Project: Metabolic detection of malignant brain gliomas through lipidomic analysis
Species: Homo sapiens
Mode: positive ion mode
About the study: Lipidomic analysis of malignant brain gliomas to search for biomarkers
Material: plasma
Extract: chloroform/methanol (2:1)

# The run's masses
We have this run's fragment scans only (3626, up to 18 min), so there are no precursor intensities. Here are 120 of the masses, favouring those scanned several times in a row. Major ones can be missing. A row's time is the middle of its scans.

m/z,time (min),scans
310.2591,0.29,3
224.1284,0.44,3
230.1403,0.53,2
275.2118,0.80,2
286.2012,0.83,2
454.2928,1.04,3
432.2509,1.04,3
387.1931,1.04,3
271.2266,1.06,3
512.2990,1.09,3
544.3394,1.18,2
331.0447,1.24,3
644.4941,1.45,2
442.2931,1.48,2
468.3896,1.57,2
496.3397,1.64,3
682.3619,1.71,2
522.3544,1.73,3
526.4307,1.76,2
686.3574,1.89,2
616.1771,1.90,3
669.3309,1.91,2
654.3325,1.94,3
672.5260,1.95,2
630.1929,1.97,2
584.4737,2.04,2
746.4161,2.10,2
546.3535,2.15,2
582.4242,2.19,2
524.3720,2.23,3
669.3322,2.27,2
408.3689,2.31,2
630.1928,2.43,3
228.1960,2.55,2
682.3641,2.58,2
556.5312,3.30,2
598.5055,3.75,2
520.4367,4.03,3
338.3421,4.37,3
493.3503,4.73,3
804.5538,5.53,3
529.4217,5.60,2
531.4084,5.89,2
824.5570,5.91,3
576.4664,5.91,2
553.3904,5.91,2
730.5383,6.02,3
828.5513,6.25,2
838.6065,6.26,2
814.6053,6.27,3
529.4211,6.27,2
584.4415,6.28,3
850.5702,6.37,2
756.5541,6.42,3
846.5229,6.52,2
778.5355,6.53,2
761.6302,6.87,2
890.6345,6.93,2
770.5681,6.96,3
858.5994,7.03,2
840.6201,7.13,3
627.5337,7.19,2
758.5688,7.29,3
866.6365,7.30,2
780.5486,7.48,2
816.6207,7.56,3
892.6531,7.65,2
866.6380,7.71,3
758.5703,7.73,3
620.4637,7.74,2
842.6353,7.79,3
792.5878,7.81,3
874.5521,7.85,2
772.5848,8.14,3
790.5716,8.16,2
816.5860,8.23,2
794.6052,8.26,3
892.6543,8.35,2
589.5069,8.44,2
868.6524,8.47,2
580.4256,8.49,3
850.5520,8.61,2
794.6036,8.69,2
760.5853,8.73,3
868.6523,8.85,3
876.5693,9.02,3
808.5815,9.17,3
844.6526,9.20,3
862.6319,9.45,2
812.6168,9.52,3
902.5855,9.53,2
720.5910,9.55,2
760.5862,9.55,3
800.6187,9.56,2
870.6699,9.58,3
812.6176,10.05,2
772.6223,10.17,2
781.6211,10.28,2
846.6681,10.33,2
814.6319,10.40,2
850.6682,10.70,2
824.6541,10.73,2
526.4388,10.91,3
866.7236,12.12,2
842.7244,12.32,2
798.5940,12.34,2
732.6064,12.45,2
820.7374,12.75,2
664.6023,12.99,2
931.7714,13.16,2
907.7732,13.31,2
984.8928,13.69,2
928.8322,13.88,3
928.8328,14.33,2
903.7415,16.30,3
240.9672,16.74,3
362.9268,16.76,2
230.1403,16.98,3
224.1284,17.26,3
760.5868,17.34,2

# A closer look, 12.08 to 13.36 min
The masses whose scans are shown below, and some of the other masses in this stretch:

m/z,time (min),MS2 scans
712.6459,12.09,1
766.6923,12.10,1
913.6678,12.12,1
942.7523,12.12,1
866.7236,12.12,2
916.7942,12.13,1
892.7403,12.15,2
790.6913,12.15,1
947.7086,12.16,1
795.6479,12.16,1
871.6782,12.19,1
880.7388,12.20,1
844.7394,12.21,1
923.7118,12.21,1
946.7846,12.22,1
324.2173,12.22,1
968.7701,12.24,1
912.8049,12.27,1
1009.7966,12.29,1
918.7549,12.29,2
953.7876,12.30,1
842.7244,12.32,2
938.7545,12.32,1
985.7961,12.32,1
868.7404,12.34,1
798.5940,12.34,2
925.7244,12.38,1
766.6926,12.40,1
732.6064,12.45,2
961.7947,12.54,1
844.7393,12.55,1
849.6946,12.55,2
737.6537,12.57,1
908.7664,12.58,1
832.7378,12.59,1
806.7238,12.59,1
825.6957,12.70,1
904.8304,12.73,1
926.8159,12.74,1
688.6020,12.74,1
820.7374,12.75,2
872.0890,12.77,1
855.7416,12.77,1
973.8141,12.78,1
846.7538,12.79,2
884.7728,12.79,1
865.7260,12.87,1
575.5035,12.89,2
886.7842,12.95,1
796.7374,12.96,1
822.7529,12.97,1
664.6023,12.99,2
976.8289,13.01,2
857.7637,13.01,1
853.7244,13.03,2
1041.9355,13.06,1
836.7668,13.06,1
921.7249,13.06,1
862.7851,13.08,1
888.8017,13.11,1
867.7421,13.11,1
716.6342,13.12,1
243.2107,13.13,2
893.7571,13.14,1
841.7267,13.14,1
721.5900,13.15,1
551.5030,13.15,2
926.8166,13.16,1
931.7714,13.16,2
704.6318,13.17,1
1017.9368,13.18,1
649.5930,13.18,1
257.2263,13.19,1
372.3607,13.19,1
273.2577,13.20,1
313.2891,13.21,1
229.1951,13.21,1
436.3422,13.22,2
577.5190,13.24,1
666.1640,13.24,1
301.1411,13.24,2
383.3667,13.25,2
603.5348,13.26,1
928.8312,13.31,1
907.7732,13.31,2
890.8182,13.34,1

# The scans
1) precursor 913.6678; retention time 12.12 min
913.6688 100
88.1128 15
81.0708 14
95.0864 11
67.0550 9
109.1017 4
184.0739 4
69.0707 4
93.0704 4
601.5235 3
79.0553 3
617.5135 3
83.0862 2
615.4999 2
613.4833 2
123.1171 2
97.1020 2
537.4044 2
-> Ion formula probably C57H94KO6+. Class: Glycerolipids. This ion alone may not settle the call.
Assigned peaks: 913.6688 = precursor | 617.5135 = C39H69O5+ | 615.4999 = C39H67O5+ | 601.5235 = C39H69O4+ | 123.1171 = C9H15+ | 109.1017 = C8H13+ | 97.1020 = C7H13+ | 95.0864 = C7H11+ | 93.0704 = C7H9+ | 83.0862 = C6H11+ | 81.0708 = C6H9+ | 79.0553 = C6H7+ | 69.0707 = C5H9+ | 67.0550 = C5H7+

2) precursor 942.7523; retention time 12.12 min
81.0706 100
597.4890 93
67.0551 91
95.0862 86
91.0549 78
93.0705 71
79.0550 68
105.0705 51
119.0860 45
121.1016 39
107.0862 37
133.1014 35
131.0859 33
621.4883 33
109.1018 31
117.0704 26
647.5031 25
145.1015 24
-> Lipid: TG 58:11 (C61H96O6, [M+NH4]+).
Assigned peaks: 647.5031 = C43H67O4+ | 621.4883 = C41H65O4+ | 597.4890 = C39H65O4+ | 145.1015 = C11H13+ | 133.1014 = C10H13+ | 131.0859 = C10H11+ | 121.1016 = C9H13+ | 119.0860 = C9H11+ | 117.0704 = C9H9+ | 109.1018 = C8H13+ | 107.0862 = C8H11+ | 105.0705 = C8H9+ | 95.0862 = C7H11+ | 93.0705 = C7H9+ | 91.0549 = C7H7+ | 81.0706 = C6H9+ | 79.0550 = C6H7+ | 67.0551 = C5H7+

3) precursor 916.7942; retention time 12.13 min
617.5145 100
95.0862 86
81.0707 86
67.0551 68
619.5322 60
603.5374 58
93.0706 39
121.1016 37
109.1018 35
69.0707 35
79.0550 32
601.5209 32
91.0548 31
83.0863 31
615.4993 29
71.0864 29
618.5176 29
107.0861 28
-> Ion formula probably C57H106NO7+.
Assigned peaks: 619.5322 = C39H71O5+ | 617.5145 = C39H69O5+ | 615.4993 = C39H67O5+ | 603.5374 = C39H71O4+ | 601.5209 = C39H69O4+ | 121.1016 = C9H13+ | 109.1018 = C8H13+ | 107.0861 = C8H11+ | 95.0862 = C7H11+ | 93.0706 = C7H9+ | 91.0548 = C7H7+ | 83.0863 = C6H11+ | 81.0707 = C6H9+ | 79.0550 = C6H7+ | 71.0864 = C5H11+ | 69.0707 = C5H9+ | 67.0551 = C5H7+

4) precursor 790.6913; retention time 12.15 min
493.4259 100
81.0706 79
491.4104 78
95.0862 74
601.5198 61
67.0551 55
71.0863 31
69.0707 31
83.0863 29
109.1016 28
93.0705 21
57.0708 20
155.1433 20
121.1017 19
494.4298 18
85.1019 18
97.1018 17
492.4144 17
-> Level 3: TG 46:3 | C49H88O6 | [M+NH4]+. Only the total of carbons and double bonds is known.
Assigned peaks: 601.5198 = C39H69O4+ | 493.4259 = C31H57O4+ | 491.4104 = C31H55O4+ | 155.1433 = C10H19O+ | 121.1017 = C9H13+ | 109.1016 = C8H13+ | 97.1018 = C7H13+ | 95.0862 = C7H11+ | 93.0705 = C7H9+ | 85.1019 = C6H13+ | 83.0863 = C6H11+ | 81.0706 = C6H9+ | 71.0863 = C5H11+ | 69.0707 = C5H9+ | 67.0551 = C5H7+ | 57.0708 = C4H9+

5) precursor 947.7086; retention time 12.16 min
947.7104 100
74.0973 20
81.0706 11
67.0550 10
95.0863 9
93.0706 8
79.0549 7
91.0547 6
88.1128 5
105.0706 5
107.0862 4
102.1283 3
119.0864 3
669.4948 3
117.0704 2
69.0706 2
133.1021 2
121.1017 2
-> Appears at about the same time as scan 2, and together they fit one molecule, C61H96O6, as [M+NH4]+ there and [M+Na]+ here. So this ion is probably C61H96NaO6+.
Assigned peaks: 947.7104 = precursor | 133.1021 = C10H13+ | 121.1017 = C9H13+ | 119.0864 = C9H11+ | 117.0704 = C9H9+ | 107.0862 = C8H11+ | 105.0706 = C8H9+ | 95.0863 = C7H11+ | 93.0706 = C7H9+ | 91.0547 = C7H7+ | 81.0706 = C6H9+ | 79.0549 = C6H7+ | 69.0706 = C5H9+ | 67.0550 = C5H7+

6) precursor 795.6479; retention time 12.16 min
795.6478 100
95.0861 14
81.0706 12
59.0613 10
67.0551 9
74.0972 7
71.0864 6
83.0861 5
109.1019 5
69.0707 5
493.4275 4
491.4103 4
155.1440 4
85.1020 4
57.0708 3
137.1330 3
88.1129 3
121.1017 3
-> Appears at about the same time as scan 4, and the two masses fit one molecule, C49H88O6, as [M+NH4]+ there and [M+Na]+ here. So this ion is probably C49H88NaO6+.
Assigned peaks: 795.6478 = precursor | 155.1440 = C10H19O+ | 137.1330 = C10H17+ | 121.1017 = C9H13+ | 109.1019 = C8H13+ | 95.0861 = C7H11+ | 85.1020 = C6H13+ | 83.0861 = C6H11+ | 81.0706 = C6H9+ | 71.0864 = C5H11+ | 69.0707 = C5H9+ | 67.0551 = C5H7+ | 57.0708 = C4H9+

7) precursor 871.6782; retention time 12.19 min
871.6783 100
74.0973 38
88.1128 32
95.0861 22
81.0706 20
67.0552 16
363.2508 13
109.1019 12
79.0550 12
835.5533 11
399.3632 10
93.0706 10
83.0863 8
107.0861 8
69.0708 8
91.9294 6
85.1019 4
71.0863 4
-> Composition C55H92NaO6+; not identified further. Class: Glycerolipids. This ion alone may not settle the call.
Assigned peaks: 871.6783 = precursor | 363.2508 = C20H36NaO4+ | 109.1019 = C8H13+ | 107.0861 = C8H11+ | 95.0861 = C7H11+ | 93.0706 = C7H9+ | 85.1019 = C6H13+ | 83.0863 = C6H11+ | 81.0706 = C6H9+ | 79.0550 = C6H7+ | 71.0863 = C5H11+ | 69.0708 = C5H9+ | 67.0552 = C5H7+

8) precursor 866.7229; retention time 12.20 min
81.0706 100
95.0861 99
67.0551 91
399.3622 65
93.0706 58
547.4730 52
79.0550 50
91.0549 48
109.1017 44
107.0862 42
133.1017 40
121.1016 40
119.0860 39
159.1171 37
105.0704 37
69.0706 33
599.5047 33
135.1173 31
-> Composition C55H96NO6+; not identified further. Class: Glycerolipids.
Assigned peaks: 599.5047 = C39H67O4+ | 547.4730 = C35H63O4+ | 399.3622 = C28H47O+ | 159.1171 = C12H15+ | 135.1173 = C10H15+ | 133.1017 = C10H13+ | 121.1016 = C9H13+ | 119.0860 = C9H11+ | 109.1017 = C8H13+ | 107.0862 = C8H11+ | 105.0704 = C8H9+ | 95.0861 = C7H11+ | 93.0706 = C7H9+ | 91.0549 = C7H7+ | 81.0706 = C6H9+ | 79.0550 = C6H7+ | 69.0706 = C5H9+ | 67.0551 = C5H7+

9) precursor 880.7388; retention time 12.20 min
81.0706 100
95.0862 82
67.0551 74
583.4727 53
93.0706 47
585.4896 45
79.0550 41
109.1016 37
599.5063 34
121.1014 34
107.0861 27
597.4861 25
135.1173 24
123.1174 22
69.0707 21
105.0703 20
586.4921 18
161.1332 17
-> Lipid: TG 53:7 (C56H94O6, [M+NH4]+). Only the total of carbons and double bonds is known.
Assigned peaks: 599.5063 = C39H67O4+ | 585.4896 = C38H65O4+ | 583.4727 = C38H63O4+ | 161.1332 = C12H17+ | 135.1173 = C10H15+ | 123.1174 = C9H15+ | 121.1014 = C9H13+ | 109.1016 = C8H13+ | 107.0861 = C8H11+ | 105.0703 = C8H9+ | 95.0862 = C7H11+ | 93.0706 = C7H9+ | 81.0706 = C6H9+ | 79.0550 = C6H7+ | 69.0707 = C5H9+ | 67.0551 = C5H7+

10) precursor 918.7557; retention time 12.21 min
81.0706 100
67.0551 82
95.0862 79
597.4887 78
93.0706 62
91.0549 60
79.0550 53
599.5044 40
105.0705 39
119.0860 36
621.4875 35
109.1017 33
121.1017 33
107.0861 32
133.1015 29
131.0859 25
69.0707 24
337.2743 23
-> Lipid: TG 56:9 (C59H96O6, [M+NH4]+).
Assigned peaks: 621.4875 = C41H65O4+ | 599.5044 = C39H67O4+ | 597.4887 = C39H65O4+ | 337.2743 = C21H37O3+ | 133.1015 = C10H13+ | 131.0859 = C10H11+ | 121.1017 = C9H13+ | 119.0860 = C9H11+ | 109.1017 = C8H13+ | 107.0861 = C8H11+ | 105.0705 = C8H9+ | 95.0862 = C7H11+ | 93.0706 = C7H9+ | 91.0549 = C7H7+ | 81.0706 = C6H9+ | 79.0550 = C6H7+ | 69.0707 = C5H9+ | 67.0551 = C5H7+

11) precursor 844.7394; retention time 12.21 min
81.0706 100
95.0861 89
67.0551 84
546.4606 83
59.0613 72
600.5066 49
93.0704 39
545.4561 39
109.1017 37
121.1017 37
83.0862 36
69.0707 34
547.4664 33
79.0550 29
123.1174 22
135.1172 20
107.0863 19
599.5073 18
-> Ion formula probably C53H98NO6+.
Assigned peaks: 599.5073 = C39H67O4+ | 545.4561 = C35H61O4+ | 135.1172 = C10H15+ | 123.1174 = C9H15+ | 121.1017 = C9H13+ | 109.1017 = C8H13+ | 107.0863 = C8H11+ | 95.0861 = C7H11+ | 93.0704 = C7H9+ | 83.0862 = C6H11+ | 81.0706 = C6H9+ | 79.0550 = C6H7+ | 69.0707 = C5H9+ | 67.0551 = C5H7+

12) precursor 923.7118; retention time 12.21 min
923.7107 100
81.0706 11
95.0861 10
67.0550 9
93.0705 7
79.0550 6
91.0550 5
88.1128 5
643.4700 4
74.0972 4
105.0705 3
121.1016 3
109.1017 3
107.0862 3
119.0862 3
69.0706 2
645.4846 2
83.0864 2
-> Elutes with scan 10, and the two masses fit one molecule, C59H96O6, as [M+NH4]+ there and [M+Na]+ here. The ion is then C59H96NaO6+.
Assigned peaks: 923.7107 = precursor | 643.4700 = C41H64NaO4+ | 121.1016 = C9H13+ | 119.0862 = C9H11+ | 109.1017 = C8H13+ | 107.0862 = C8H11+ | 105.0705 = C8H9+ | 95.0861 = C7H11+ | 93.0705 = C7H9+ | 91.0550 = C7H7+ | 83.0864 = C6H11+ | 81.0706 = C6H9+ | 79.0550 = C6H7+ | 69.0706 = C5H9+ | 67.0550 = C5H7+

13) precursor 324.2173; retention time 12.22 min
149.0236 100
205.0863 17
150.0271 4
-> Tentatively 2-O-(3-methylbutyl) 1-O-pentyl benzene-1,2-dicarboxylate, CCCCCOC(=O)c1ccccc1C(=O)OCCC(C)C or a related isomer (C18H26O4, [M+NH4]+). Class: Benzene and substituted derivatives.
Assigned peaks: 149.0236 = C8H5O3+

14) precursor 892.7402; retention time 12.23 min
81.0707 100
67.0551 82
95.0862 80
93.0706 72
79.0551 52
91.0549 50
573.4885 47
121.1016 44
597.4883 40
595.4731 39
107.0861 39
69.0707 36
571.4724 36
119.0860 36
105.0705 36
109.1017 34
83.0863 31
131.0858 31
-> triacylglycerol; TG 54:8; C57H94O6; [M+NH4]+.
Assigned peaks: 597.4883 = C39H65O4+ | 595.4731 = C39H63O4+ | 573.4885 = C37H65O4+ | 571.4724 = C37H63O4+ | 131.0858 = C10H11+ | 121.1016 = C9H13+ | 119.0860 = C9H11+ | 109.1017 = C8H13+ | 107.0861 = C8H11+ | 105.0705 = C8H9+ | 95.0862 = C7H11+ | 93.0706 = C7H9+ | 91.0549 = C7H7+ | 83.0863 = C6H11+ | 81.0707 = C6H9+ | 79.0551 = C6H7+ | 69.0707 = C5H9+ | 67.0551 = C5H7+

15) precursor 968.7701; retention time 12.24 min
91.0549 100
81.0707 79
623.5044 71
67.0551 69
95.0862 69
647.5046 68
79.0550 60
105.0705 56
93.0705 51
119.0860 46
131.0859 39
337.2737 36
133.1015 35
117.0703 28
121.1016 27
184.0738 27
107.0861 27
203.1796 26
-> [M+NH4]+ of TG 60:12, C63H98O6 (rule-based lipid annotation).
Assigned peaks: 647.5046 = C43H67O4+ | 623.5044 = C41H67O4+ | 337.2737 = C21H37O3+ | 203.1796 = C15H23+ | 133.1015 = C10H13+ | 131.0859 = C10H11+ | 121.1016 = C9H13+ | 119.0860 = C9H11+ | 117.0703 = C9H9+ | 107.0861 = C8H11+ | 105.0705 = C8H9+ | 95.0862 = C7H11+ | 93.0705 = C7H9+ | 91.0549 = C7H7+ | 81.0707 = C6H9+ | 79.0550 = C6H7+ | 67.0551 = C5H7+

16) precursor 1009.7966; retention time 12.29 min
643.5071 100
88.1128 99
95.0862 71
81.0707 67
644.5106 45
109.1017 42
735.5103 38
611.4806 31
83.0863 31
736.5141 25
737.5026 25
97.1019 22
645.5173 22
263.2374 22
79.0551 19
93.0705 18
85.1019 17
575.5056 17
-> Composition C65H105N2O6+; not identified further. This ion alone may not settle the call.
Assigned peaks: 737.5026 = C48H67NO5+• | 645.5173 = C46H65N2+ | 643.5071 = C39H67N2O5+ | 611.4806 = C38H63N2O4+ | 575.5056 = C37H67O4+ | 263.2374 = C18H31O+ | 109.1017 = C8H13+ | 97.1019 = C7H13+ | 95.0862 = C7H11+ | 93.0705 = C7H9+ | 88.1128 = C5H14N+ | 85.1019 = C6H13+ | 83.0863 = C6H11+ | 81.0707 = C6H9+ | 79.0551 = C6H7+

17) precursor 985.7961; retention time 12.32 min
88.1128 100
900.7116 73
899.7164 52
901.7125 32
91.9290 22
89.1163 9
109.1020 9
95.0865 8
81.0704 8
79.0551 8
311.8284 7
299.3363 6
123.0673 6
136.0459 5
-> Composition C63H105N2O6+; not identified further. This ion alone may not settle the call.
Assigned peaks: 900.7116 = C58H94NO6+ (loss of C5H11N) | 899.7164 = C59H95O6+ (loss of C4H10N2) | 109.1020 = C8H13+ | 95.0865 = C7H11+ | 88.1128 = C5H14N+ | 81.0704 = C6H9+ | 79.0551 = C6H7+

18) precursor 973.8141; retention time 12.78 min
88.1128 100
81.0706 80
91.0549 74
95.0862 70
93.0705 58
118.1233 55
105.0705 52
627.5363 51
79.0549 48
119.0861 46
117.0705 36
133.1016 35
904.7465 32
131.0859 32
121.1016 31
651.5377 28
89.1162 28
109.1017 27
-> By mass alone: 133.1016 C10H13+, 131.0859 C10H11+, 121.1016 C9H13+, 119.0861 C9H11+, 118.1233 C6H16NO+, 117.0705 C9H9+, 109.1017 C8H13+, 105.0705 C8H9+, 95.0862 C7H11+, 93.0705 C7H9+, 91.0549 C7H7+, 88.1128 C5H14N+, 81.0706 C6H9+, 79.0549 C6H7+.

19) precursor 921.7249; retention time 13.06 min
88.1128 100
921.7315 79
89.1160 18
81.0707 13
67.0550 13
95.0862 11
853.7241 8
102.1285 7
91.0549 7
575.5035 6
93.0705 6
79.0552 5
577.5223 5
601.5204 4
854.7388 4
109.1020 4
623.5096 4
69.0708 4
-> By mass alone: 102.1285 C6H16N+, 95.0862 C7H11+, 93.0705 C7H9+, 91.0549 C7H7+, 88.1128 C5H14N+, 81.0707 C6H9+, 67.0550 C5H7+.

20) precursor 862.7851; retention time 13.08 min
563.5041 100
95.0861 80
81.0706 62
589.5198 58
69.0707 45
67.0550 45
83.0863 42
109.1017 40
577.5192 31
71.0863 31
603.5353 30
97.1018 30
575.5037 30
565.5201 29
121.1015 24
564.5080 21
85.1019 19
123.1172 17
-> [M+NH4]+ of TG 51:2, C54H100O6 (rule-based lipid annotation).
Assigned peaks: 603.5353 = C39H71O4+ | 589.5198 = C38H69O4+ | 577.5192 = C37H69O4+ | 575.5037 = C37H67O4+ | 565.5201 = C36H69O4+ | 563.5041 = C36H67O4+ | 123.1172 = C9H15+ | 121.1015 = C9H13+ | 109.1017 = C8H13+ | 97.1018 = C7H13+ | 95.0861 = C7H11+ | 85.1019 = C6H13+ | 83.0863 = C6H11+ | 81.0706 = C6H9+ | 71.0863 = C5H11+ | 69.0707 = C5H9+ | 67.0550 = C5H7+

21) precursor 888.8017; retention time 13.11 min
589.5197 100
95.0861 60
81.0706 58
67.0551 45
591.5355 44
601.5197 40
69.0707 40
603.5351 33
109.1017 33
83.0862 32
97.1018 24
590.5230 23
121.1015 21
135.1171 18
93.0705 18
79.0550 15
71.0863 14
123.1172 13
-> triacylglycerol; TG 53:3; C56H102O6; [M+NH4]+.
Assigned peaks: 603.5351 = C39H71O4+ | 601.5197 = C39H69O4+ | 591.5355 = C38H71O4+ | 589.5197 = C38H69O4+ | 135.1171 = C10H15+ | 123.1172 = C9H15+ | 121.1015 = C9H13+ | 109.1017 = C8H13+ | 97.1018 = C7H13+ | 95.0861 = C7H11+ | 93.0705 = C7H9+ | 83.0862 = C6H11+ | 81.0706 = C6H9+ | 79.0550 = C6H7+ | 71.0863 = C5H11+ | 69.0707 = C5H9+ | 67.0551 = C5H7+

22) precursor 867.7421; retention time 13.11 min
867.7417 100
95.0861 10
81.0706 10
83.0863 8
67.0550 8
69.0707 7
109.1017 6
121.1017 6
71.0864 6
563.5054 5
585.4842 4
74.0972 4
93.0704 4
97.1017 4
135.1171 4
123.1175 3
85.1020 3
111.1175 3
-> Appears at about the same time as scan 20, and together they fit one molecule, C54H100O6, as [M+NH4]+ there and [M+Na]+ here. So this ion is probably C54H100NaO6+.
Assigned peaks: 867.7417 = precursor | 135.1171 = C10H15+ | 123.1175 = C9H15+ | 121.1017 = C9H13+ | 111.1175 = C8H15+ | 109.1017 = C8H13+ | 97.1017 = C7H13+ | 95.0861 = C7H11+ | 93.0704 = C7H9+ | 85.1020 = C6H13+ | 83.0863 = C6H11+ | 81.0706 = C6H9+ | 71.0864 = C5H11+ | 69.0707 = C5H9+ | 67.0550 = C5H7+

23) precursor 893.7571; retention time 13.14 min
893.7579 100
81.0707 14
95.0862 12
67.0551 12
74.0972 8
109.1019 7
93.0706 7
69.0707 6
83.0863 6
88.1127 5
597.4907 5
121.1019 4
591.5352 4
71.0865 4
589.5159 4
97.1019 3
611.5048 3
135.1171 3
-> Appears at about the same time as scan 21, and the two masses fit one molecule, C56H102O6, as [M+NH4]+ there and [M+Na]+ here. The ion is then C56H102NaO6+.
Assigned peaks: 893.7579 = precursor | 135.1171 = C10H15+ | 121.1019 = C9H13+ | 109.1019 = C8H13+ | 97.1019 = C7H13+ | 95.0862 = C7H11+ | 93.0706 = C7H9+ | 83.0863 = C6H11+ | 81.0707 = C6H9+ | 71.0865 = C5H11+ | 69.0707 = C5H9+ | 67.0551 = C5H7+

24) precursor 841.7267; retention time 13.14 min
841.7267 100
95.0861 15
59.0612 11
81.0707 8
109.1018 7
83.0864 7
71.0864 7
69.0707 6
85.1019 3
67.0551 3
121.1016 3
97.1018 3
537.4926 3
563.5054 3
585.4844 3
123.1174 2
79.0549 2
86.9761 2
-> Ion formula probably C52H98NaO6+.
Assigned peaks: 841.7267 = precursor | 537.4926 = C34H65O4+ | 123.1174 = C9H15+ | 121.1016 = C9H13+ | 109.1018 = C8H13+ | 97.1018 = C7H13+ | 95.0861 = C7H11+ | 85.1019 = C6H13+ | 83.0864 = C6H11+ | 81.0707 = C6H9+ | 79.0549 = C6H7+ | 71.0864 = C5H11+ | 69.0707 = C5H9+ | 67.0551 = C5H7+

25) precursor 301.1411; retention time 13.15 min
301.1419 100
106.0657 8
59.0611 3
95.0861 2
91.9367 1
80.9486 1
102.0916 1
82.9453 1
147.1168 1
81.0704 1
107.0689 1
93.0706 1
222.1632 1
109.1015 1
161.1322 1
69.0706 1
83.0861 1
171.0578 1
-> Ion formula probably C16H22NaO4+.

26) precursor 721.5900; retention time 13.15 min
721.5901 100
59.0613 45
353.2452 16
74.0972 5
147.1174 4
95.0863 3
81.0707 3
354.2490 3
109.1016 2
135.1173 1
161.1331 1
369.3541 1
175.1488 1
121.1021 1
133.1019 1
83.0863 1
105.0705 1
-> Ion formula probably C49H78NaO2+.

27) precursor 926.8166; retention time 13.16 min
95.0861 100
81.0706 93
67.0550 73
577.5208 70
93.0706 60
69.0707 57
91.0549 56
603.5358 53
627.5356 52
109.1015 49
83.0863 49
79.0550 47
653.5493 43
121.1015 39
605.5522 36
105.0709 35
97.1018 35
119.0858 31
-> Level 3: TG 56:5 | C59H104O6 | [M+NH4]+. Only the total of carbons and double bonds is known.
Assigned peaks: 627.5356 = C41H71O4+ | 605.5522 = C39H73O4+ | 603.5358 = C39H71O4+ | 577.5208 = C37H69O4+ | 121.1015 = C9H13+ | 119.0858 = C9H11+ | 109.1015 = C8H13+ | 105.0709 = C8H9+ | 97.1018 = C7H13+ | 95.0861 = C7H11+ | 93.0706 = C7H9+ | 91.0549 = C7H7+ | 83.0863 = C6H11+ | 81.0706 = C6H9+ | 79.0550 = C6H7+ | 69.0707 = C5H9+ | 67.0550 = C5H7+

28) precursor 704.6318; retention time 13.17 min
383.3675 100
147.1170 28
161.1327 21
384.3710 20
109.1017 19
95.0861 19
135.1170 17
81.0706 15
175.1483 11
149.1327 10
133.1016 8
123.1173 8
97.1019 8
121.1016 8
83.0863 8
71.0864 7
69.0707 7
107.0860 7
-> Ion C48H82NO2+, likely [M+NH4]+ of C48H78O2; structure open. Class: Steroids and steroid derivatives.
Assigned peaks: 383.3675 = C28H47+ | 175.1483 = C13H19+ | 161.1327 = C12H17+ | 149.1327 = C11H17+ | 147.1170 = C11H15+ | 135.1170 = C10H15+ | 133.1016 = C10H13+ | 123.1173 = C9H15+ | 121.1016 = C9H13+ | 109.1017 = C8H13+ | 107.0860 = C8H11+ | 97.1019 = C7H13+ | 95.0861 = C7H11+ | 83.0863 = C6H11+ | 81.0706 = C6H9+ | 71.0864 = C5H11+ | 69.0707 = C5H9+
Chance of each structure for C48H78O2 [M+NH4]+: 11% CCCCCC=CCC=CCC=CCCCCCCC(=O)OC1CCC2(C)C(=CCC3C2CCC2(C)C(C(C)C=CC(C)C(C)C)CCC32)C1 | 4% CCC=CCC=CCC=CCC=CCCCCCC(=O)OC1CCC2(C)C(=CCC3C2CCC2(C)C(C(C)CCC(CC)C(C)C)CCC32)C1 | 85% none of these

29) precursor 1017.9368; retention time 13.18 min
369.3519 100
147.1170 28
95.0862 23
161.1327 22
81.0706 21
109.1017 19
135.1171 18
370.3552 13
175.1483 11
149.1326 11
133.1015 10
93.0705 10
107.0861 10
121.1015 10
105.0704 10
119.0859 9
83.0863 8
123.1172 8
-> By mass alone: 161.1327 C12H17+, 149.1326 C11H17+, 147.1170 C11H15+, 135.1171 C10H15+, 133.1015 C10H13+, 123.1172 C9H15+, 121.1015 C9H13+, 119.0859 C9H11+, 109.1017 C8H13+, 107.0861 C8H11+, 105.0704 C8H9+, 95.0862 C7H11+, 93.0705 C7H9+, 83.0863 C6H11+, 81.0706 C6H9+.

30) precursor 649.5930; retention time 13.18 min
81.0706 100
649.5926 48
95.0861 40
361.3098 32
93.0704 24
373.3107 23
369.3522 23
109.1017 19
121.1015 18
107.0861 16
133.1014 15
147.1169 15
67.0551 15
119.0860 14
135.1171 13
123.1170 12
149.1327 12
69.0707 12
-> Tentatively the lipid CE 18:2 (C45H76O2, [M+H]+).
Assigned peaks: 649.5926 = precursor | 373.3107 = C25H41O2+ | 369.3522 = C27H45+ | 149.1327 = C11H17+ | 147.1169 = C11H15+ | 135.1171 = C10H15+ | 133.1014 = C10H13+ | 123.1170 = C9H15+ | 121.1015 = C9H13+ | 119.0860 = C9H11+ | 109.1017 = C8H13+ | 107.0861 = C8H11+ | 95.0861 = C7H11+ | 93.0704 = C7H9+ | 81.0706 = C6H9+ | 69.0707 = C5H9+ | 67.0551 = C5H7+

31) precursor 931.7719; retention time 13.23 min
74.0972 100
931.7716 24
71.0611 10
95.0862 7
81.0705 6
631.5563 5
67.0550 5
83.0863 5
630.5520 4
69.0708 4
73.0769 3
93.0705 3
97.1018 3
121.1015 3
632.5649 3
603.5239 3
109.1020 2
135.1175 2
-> Appears at about the same time as scan 27, and the two masses fit one molecule, C59H104O6, as [M+NH4]+ there and [M+Na]+ here. That would make the ion C59H104NaO6+.

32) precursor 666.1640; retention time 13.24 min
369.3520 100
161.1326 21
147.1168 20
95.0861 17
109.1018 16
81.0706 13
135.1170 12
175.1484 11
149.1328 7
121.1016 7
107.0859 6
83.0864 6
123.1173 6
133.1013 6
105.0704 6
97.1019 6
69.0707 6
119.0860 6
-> By mass alone: 161.1326 C12H17+, 149.1328 C11H17+, 147.1168 C11H15+, 135.1170 C10H15+, 133.1013 C10H13+, 123.1173 C9H15+, 121.1016 C9H13+, 119.0860 C9H11+, 109.1018 C8H13+, 107.0859 C8H11+, 105.0704 C8H9+, 97.1019 C7H13+, 95.0861 C7H11+, 83.0864 C6H11+, 81.0706 C6H9+, 69.0707 C5H9+.

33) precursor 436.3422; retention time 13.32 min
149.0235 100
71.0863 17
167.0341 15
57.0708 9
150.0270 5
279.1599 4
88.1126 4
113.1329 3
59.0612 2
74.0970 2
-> Ion C26H46NO4+, likely [M+NH4]+ of C26H42O4; structure open. Class: Benzene and substituted derivatives.
Assigned peaks: 167.0341 = C8H7O4+ | 149.0235 = C8H5O3+ | 71.0863 = C5H11+ | 57.0708 = C4H9+
Chance of each structure for C26H42O4 [M+NH4]+: 11% Dinonyl phthalate, CCCCCCCCCOC(=O)c1ccccc1C(=O)OCCCCCCCCC | 5% Octyl decyl phthalate, CCCCCCCCCCOC(=O)c1ccccc1C(=O)OCCCCCCCC | 4% 1-O-heptyl 2-O-undecyl benzene-1,2-dicarboxylate, CCCCCCCCCCCOC(=O)c1ccccc1C(=O)OCCCCCCC | 3% bis(2-ethylheptyl) benzene-1,2-dicarboxylate, CCCCCC(CC)COC(=O)c1ccccc1C(=O)OCC(CC)CCCCC | 77% none of these

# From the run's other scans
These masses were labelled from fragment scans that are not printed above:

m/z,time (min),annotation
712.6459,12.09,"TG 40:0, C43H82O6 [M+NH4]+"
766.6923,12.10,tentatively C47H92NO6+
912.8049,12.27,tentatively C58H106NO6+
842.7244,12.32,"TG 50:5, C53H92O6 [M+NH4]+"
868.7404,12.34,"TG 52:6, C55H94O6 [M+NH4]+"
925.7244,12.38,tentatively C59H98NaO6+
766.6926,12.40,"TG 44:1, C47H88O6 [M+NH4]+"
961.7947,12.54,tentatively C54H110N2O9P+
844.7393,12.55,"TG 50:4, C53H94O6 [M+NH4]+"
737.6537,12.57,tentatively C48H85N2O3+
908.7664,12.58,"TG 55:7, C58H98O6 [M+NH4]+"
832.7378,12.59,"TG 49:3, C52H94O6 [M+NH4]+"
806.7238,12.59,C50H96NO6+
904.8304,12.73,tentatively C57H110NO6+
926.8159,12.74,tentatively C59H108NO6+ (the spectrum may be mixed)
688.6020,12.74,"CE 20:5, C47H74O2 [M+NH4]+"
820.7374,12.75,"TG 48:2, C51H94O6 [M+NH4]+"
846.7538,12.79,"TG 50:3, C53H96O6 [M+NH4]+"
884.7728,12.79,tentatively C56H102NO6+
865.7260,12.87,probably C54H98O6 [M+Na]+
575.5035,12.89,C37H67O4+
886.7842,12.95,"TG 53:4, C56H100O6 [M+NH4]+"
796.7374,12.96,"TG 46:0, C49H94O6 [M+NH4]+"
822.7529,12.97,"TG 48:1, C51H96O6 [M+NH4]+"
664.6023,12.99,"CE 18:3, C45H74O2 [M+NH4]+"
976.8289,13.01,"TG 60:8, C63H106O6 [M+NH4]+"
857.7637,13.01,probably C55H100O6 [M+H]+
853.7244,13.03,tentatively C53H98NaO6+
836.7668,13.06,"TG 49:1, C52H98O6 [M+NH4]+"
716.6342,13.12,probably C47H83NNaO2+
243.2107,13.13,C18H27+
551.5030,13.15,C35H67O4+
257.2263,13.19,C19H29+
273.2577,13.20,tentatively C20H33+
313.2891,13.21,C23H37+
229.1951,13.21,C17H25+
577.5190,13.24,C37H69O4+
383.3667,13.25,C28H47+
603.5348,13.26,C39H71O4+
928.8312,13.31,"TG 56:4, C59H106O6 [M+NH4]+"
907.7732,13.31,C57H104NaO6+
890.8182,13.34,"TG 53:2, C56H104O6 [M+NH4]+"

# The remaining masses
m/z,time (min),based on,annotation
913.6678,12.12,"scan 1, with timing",probably [M+K]+ of the molecule that gives 892.7403 (TG 54:8)
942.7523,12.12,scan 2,"TG 58:11, C61H96O6 [M+NH4]+"
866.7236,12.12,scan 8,C55H96NO6+
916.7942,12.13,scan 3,tentatively C57H106NO7+
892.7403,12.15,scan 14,"TG 54:8, C57H94O6 [M+NH4]+"
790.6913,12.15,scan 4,"TG 46:3, C49H88O6 [M+NH4]+"
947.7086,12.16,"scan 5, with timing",probably [M+Na]+ of the molecule that gives 942.7523 (TG 58:11)
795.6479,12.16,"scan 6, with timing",probably [M+Na]+ of the molecule that gives 790.6913 (TG 46:3)
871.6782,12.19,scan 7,probably C55H92NaO6+
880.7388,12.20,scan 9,"TG 53:7, C56H94O6 [M+NH4]+"
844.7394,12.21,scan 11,tentatively C53H98NO6+
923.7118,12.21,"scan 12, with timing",probably [M+Na]+ of the molecule that gives 918.7549 (TG 56:9)
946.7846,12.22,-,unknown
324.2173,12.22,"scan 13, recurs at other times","tentatively 2-O-(3-methylbutyl) 1-O-pentyl benzene-1,2-dicarboxylate or an isomer, C18H26O4 [M+NH4]+, usually a lab contaminant (perhaps background, or a peak's tail)"
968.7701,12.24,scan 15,"TG 60:12, C63H98O6 [M+NH4]+"
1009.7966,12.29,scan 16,probably C65H105N2O6+
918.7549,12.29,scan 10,"TG 56:9, C59H96O6 [M+NH4]+"
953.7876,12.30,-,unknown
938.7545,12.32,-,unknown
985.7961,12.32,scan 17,probably C63H105N2O6+
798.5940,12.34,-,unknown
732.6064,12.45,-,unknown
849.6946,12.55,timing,probably [M+Na]+ of the molecule that gives 844.7393 (TG 50:4)
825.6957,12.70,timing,probably [M+Na]+ of the molecule that gives 820.7374 (TG 48:2)
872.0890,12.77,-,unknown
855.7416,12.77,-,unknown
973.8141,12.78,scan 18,unknown
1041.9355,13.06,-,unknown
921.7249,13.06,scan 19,unknown
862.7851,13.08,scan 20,"TG 51:2, C54H100O6 [M+NH4]+"
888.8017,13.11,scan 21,"TG 53:3, C56H102O6 [M+NH4]+"
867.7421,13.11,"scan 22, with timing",probably [M+Na]+ of the molecule that gives 862.7851 (TG 51:2)
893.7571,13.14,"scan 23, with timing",probably [M+Na]+ of the molecule that gives 888.8017 (TG 53:3)
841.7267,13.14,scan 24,tentatively C52H98NaO6+
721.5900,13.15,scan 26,tentatively C49H78NaO2+
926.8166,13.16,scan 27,"TG 56:5, C59H104O6 [M+NH4]+"
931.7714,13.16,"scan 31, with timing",probably [M+Na]+ of the molecule that gives 926.8166 (TG 56:5)
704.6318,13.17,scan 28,probably C48H78O2 [M+NH4]+
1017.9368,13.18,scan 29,unknown
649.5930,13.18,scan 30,"tentatively CE 18:2, C45H76O2 [M+H]+"
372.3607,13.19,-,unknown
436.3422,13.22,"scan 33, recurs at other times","probably C26H42O4 [M+NH4]+ (perhaps background, or a peak's tail)"
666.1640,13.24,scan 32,unknown
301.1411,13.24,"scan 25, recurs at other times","tentatively C16H22NaO4+ (perhaps background, or a peak's tail)"

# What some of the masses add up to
- At 12.12 min, 2 masses probably come from one molecule, TG 58:11 (C61H96O6): 942.7523 [M+NH4]+ and 947.7086 [M+Na]+.
- At 12.15 min, 2 masses probably come from one molecule, TG 54:8 (C57H94O6): 892.7403 [M+NH4]+ and 913.6678 [M+K]+.
- At 12.15 min, 2 masses probably come from one molecule, TG 46:3 (C49H88O6): 790.6913 [M+NH4]+ and 795.6479 [M+Na]+.
- At 12.29 min, 2 masses probably come from one molecule, TG 56:9 (C59H96O6): 918.7549 [M+NH4]+ and 923.7118 [M+Na]+.
- At 12.55 min, 2 masses probably come from one molecule, TG 50:4 (C53H94O6): 844.7393 [M+NH4]+ and 849.6946 [M+Na]+.
- At 12.75 min, 2 masses probably come from one molecule, TG 48:2 (C51H94O6): 820.7374 [M+NH4]+ and 825.6957 [M+Na]+.
- At 13.08 min, 2 masses probably come from one molecule, TG 51:2 (C54H100O6): 862.7851 [M+NH4]+ and 867.7421 [M+Na]+.
- At 13.11 min, 2 masses probably come from one molecule, TG 53:3 (C56H102O6): 888.8017 [M+NH4]+ and 893.7571 [M+Na]+.
- At 13.16 min, 2 masses probably come from one molecule, TG 56:5 (C59H104O6): 926.8166 [M+NH4]+ and 931.7714 [M+Na]+.